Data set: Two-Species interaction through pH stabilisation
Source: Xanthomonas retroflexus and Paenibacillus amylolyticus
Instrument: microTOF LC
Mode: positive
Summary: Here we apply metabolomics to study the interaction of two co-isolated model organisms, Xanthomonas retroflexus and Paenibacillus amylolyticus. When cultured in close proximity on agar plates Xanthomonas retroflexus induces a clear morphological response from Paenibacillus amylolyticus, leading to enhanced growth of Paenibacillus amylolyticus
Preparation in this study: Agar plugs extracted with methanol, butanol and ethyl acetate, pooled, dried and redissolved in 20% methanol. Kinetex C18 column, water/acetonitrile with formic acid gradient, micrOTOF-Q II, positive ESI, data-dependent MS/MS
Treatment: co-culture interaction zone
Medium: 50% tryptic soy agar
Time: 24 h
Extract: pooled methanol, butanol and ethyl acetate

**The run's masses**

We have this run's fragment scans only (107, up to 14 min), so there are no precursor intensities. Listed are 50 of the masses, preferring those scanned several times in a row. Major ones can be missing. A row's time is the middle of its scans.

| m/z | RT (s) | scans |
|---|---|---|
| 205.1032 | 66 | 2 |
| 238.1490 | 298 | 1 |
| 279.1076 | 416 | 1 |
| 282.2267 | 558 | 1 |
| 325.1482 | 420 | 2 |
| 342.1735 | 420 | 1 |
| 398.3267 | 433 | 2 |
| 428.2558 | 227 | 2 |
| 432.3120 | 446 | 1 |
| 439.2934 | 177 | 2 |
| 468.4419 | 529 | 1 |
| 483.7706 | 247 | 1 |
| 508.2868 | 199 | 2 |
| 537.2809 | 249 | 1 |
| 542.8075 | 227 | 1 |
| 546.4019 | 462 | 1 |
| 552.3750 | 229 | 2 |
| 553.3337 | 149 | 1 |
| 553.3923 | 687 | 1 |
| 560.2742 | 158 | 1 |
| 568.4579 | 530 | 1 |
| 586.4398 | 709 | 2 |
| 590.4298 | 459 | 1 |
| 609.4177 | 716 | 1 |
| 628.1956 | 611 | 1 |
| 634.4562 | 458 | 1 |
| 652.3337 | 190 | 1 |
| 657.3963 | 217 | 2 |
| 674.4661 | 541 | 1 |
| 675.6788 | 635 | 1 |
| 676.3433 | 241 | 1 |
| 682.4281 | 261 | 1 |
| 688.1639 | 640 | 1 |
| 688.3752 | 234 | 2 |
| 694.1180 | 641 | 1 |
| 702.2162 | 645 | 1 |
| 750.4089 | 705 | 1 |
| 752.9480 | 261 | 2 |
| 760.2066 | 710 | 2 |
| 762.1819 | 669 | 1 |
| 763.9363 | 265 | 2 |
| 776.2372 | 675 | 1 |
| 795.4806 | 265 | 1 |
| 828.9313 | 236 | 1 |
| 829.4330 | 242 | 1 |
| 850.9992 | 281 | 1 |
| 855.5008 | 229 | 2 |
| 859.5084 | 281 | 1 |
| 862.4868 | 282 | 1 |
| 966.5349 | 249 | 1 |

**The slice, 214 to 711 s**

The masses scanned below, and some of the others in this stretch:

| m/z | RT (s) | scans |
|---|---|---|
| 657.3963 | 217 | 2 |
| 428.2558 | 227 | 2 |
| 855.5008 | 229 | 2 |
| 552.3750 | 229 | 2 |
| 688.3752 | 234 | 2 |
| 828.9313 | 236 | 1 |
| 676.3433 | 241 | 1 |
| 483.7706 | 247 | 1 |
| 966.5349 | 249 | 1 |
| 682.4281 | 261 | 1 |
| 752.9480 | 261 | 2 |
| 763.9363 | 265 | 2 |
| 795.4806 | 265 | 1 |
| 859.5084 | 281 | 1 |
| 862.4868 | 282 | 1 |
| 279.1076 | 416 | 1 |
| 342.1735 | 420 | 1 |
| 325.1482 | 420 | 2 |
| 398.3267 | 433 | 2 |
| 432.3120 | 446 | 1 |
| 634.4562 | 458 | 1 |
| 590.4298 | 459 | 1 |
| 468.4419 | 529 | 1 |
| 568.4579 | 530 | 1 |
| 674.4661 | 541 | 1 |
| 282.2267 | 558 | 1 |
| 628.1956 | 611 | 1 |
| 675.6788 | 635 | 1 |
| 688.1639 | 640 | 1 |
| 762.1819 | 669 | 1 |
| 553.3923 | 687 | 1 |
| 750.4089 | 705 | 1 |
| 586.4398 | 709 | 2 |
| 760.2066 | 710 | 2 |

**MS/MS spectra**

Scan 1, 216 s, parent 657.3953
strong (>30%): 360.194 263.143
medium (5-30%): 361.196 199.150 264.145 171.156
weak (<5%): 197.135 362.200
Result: Tentatively CC(C)C(N)C(=O)NC(C(=O)NC(C(=O)N1CCCC1C(=O)N1CCCC1C(=O)NC(Cc1ccccc1)C(=O)O)C(C)C)C(C)C or a related isomer (C34H52N6O7, [M+H]+). A better scan would help confirm this.
Annotated peaks:
  199.150 C15H19+

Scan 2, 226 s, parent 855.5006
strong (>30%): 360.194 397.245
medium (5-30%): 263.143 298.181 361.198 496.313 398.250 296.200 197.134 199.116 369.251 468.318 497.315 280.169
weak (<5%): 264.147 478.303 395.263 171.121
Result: Tentatively CC(C)C(NC(=O)C(NC(=O)C1CCCN1C(=O)C(N)C(C)O)C(C)C)C(=O)NC(C(=O)N1CCCC1C(=O)N1CCCC1C(=O)NC(Cc1ccccc1)C(=O)O)C(C)C or a related isomer (C43H66N8O10, [M+H]+). Likely class: Polypeptides. A better scan would help confirm this.
Annotated peaks:
  197.134 C15H17+
Chance of each structure for C43H66N8O10 [M+H]+:
  CC(C)C(NC(=O)C(NC(=O)C1CCCN1C(=O)C(N)C(C)O)C(C)C)C(=O)NC(C(=O)N1CCCC1C(=O)N1CCCC1C(=O)NC(Cc1ccccc1)C(=O)O)C(C)C 0.37
  other 0.63

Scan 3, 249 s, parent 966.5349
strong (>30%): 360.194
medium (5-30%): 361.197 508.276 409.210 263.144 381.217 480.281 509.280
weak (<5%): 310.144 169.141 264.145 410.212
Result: Tentative composition C48H72N9O12+. A better scan would help confirm this.
Annotated peaks:
  263.144 C19H19O+

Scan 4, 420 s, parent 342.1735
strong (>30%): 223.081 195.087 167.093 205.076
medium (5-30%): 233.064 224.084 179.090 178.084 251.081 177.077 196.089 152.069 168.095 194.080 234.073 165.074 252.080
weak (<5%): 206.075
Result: Tentative composition C20H24NO4+. A better scan would help confirm this.

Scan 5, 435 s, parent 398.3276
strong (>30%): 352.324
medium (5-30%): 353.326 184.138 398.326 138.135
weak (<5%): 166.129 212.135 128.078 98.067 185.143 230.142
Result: Tentative composition C23H44NO4+.
Annotated peaks:
  398.326 C23H44NO4+ (precursor)
  352.324 C22H42NO2+ loss of CH2O2

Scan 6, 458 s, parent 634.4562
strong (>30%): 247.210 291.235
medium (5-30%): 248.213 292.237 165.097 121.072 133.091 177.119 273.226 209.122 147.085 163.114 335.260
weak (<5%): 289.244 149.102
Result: Likely Nonoxynol-9, CCCCCCCCCc1ccc(OCCOCCOCCOCCOCCOCCOCCOCCOCCO)cc1 (C33H60O10, [M+NH4]+).
Annotated peaks:
  335.260 C21H35O3+ (*CCOCCOCCOc1ccc(CCCCCCCCC)cc1)
  291.235 C19H31O2+ (*CCOCCOc1ccc(CCCCCCCCC)cc1)
  247.210 C17H27O+ (*CCOc1ccc(CCCCCCCCC)cc1)
  163.114 C11H15O+
Chance of each structure for C33H60O10 [M+NH4]+:
  Nonoxynol-9, CCCCCCCCCc1ccc(OCCOCCOCCOCCOCCOCCOCCOCCOCCO)cc1 0.72
  CCC(C)CCC(CC)c1ccc(OCCOCCOCCOCCOCCOCCOCCOCCOCCO)cc1 0.07
  CCCCCCC(C)(C)c1ccc(OCCOCCOCCOCCOCCOCCOCCOCCOCCO)cc1 0.05
  CCC(C)CC(C)(CC)c1ccc(OCCOCCOCCOCCOCCOCCOCCOCCOCCO)cc1 0.04
  other 0.12

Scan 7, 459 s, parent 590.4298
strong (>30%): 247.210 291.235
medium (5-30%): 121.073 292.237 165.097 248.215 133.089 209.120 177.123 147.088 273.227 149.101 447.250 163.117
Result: Tentative composition C31H60NO9+.

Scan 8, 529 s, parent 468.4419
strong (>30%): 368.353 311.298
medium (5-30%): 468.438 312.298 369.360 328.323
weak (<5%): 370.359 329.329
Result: Tentatively CCCCCCCCCCCCCCCCCC(=O)OCCN1C(C)(C)CC(O)CC1(C)C or a related isomer (C29H57NO3, [M+H]+).
Annotated peaks:
  468.438 C29H58NO3+ (precursor)
  368.353 C23H46NO2+
  328.323 C20H42NO2+
  311.298 C20H39O2+

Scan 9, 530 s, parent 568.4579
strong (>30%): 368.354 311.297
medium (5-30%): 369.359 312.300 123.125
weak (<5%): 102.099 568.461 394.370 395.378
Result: C33H62NO6+; most likely C33H61NO6 as [M+H]+. No structure assigned.
Annotated peaks:
  568.461 C33H62NO6+ (precursor)
  368.354 C23H46NO2+
  311.297 C20H39O2+
Chance of each structure for C33H61NO6 [M+H]+:
  CCCCCCCCCCCCCCCCCC(=O)OCCN1C(C)(C)CC(OC(=O)CCC(=O)O)CC1(C)C (in silico) 0.21
  other 0.79

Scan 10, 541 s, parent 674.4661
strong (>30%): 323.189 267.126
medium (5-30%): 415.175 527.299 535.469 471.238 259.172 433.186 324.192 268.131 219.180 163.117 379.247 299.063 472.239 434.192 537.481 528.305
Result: Likely CC(C)(C)c1cc(CCC(=O)OCC(CO)(CO)COC(=O)CCc2cc(C(C)(C)C)c(O)c(C(C)(C)C)c2)cc(C(C)(C)C)c1O (C39H60O8, [M+NH4]+).
Annotated peaks:
  433.186 C23H29O8+
  379.247 C22H35O5+
  323.189 C18H27O5+
  267.126 C14H19O5+
  259.172 C17H23O2+
Chance of each structure for C39H60O8 [M+NH4]+:
  CC(C)(C)c1cc(CCC(=O)OCC(CO)(CO)COC(=O)CCc2cc(C(C)(C)C)c(O)c(C(C)(C)C)c2)cc(C(C)(C)C)c1O 0.73
  other 0.27

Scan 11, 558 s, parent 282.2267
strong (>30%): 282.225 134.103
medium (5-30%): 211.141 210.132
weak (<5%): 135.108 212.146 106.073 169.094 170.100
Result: Tentative composition C17H32NS+.

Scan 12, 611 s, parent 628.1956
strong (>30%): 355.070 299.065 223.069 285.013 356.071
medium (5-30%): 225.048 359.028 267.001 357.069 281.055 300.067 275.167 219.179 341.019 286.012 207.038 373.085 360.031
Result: Reads as siloxane background ion.

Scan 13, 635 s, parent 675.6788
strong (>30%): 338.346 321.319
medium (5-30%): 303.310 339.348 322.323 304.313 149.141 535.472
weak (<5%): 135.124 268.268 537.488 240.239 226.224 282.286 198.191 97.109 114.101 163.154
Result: A weak lead: FA 22:1 amide, C22H43NO, [2M+H]+. This ion alone may not settle the call.
Annotated peaks:
  338.346 C22H44NO+
  321.319 C22H41O+

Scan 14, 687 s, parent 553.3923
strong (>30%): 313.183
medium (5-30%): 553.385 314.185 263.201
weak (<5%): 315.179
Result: C30H58NaO5S+; most likely C30H58O5S as [M+Na]+. No structure assigned.
Chance of each structure for C30H58O5S [M+Na]+:
  Didodecyl 3,3'-sulphinylbispropionate, CCCCCCCCCCCCOC(=O)CC[S+]([O-])CCC(=O)OCCCCCCCCCCCC 0.37
  other 0.63

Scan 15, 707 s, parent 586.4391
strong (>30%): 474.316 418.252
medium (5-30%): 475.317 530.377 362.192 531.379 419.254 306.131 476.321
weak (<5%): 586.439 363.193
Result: C36H61NO3P+; most likely C36H60NO3P as [M+H]+. No structure assigned.
Annotated peaks:
  586.439 C36H61NO3P+ (precursor)
  530.377 C32H53NO3P+ loss of C4H8
  474.316 C28H45NO3P+
  418.252 C24H37NO3P+
  362.192 C20H29NO3P+
Chance of each structure for C36H60NO3P [M+H]+:
  CCCCN(CCCC)P(=O)(Oc1ccc(C(C)(C)C)cc1C(C)(C)C)Oc1ccc(C(C)(C)C)cc1C(C)(C)C (in silico) 0.11
  CC(C)(C)c1cc(C(C)(C)C)c(OP(N)(=O)Oc2c(C(C)(C)C)cc(C(C)(C)C)cc2C(C)(C)C)c(C(C)(C)C)c1 (in silico) 0.03
  other 0.86

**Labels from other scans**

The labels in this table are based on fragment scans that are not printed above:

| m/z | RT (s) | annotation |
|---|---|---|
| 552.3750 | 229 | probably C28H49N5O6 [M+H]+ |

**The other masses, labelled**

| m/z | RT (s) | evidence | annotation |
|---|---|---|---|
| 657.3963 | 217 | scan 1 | tentatively CC(C)C(N)C(=O)NC(C(=O)NC(C(=O)N1CCCC1C(=O)N1CCCC1C(=O)NC(Cc1ccccc1)C(=O)O)C(C)C)C(C)C or an isomer, C34H52N6O7 [M+H]+ |
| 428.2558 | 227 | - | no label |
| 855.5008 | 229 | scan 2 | tentatively CC(C)C(NC(=O)C(NC(=O)C1CCCN1C(=O)C(N)C(C)O)C(C)C)C(=O)NC(C(=O)N1CCCC1C(=O)N1CCCC1C(=O)NC(Cc1ccccc1)C(=O)O)C(C)C or an isomer, C43H66N8O10 [M+H]+ |
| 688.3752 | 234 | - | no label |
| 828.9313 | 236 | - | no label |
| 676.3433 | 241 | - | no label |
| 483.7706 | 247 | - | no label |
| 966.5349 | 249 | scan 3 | tentatively C48H72N9O12+ |
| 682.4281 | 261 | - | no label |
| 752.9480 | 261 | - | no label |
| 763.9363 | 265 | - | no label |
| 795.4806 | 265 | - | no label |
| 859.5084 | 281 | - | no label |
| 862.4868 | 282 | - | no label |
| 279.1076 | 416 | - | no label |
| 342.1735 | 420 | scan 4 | tentatively C20H24NO4+ |
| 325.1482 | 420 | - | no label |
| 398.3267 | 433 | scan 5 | tentatively C23H44NO4+ |
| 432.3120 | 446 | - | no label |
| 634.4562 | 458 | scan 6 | likely Nonoxynol-9, C33H60O10 [M+NH4]+, usually a lab contaminant |
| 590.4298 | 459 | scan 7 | tentatively C31H60NO9+ |
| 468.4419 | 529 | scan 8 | tentatively CCCCCCCCCCCCCCCCCC(=O)OCCN1C(C)(C)CC(O)CC1(C)C or an isomer, C29H57NO3 [M+H]+, usually a lab contaminant |
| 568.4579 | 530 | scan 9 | probably C33H61NO6 [M+H]+ |
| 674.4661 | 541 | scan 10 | likely CC(C)(C)c1cc(CCC(=O)OCC(CO)(CO)COC(=O)CCc2cc(C(C)(C)C)c(O)c(C(C)(C)C)c2)cc(C(C)(C)C)c1O, C39H60O8 [M+NH4]+, usually a lab contaminant |
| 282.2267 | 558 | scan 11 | tentatively C17H32NS+ |
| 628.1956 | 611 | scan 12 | probably a siloxane background ion |
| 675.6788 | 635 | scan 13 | tentatively FA 22:1 amide, C22H43NO [2M+H]+, usually a lab contaminant |
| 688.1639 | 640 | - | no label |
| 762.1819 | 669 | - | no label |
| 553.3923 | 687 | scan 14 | probably C30H58O5S [M+Na]+ |
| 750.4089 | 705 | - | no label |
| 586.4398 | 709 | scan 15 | probably C36H60NO3P [M+H]+ |
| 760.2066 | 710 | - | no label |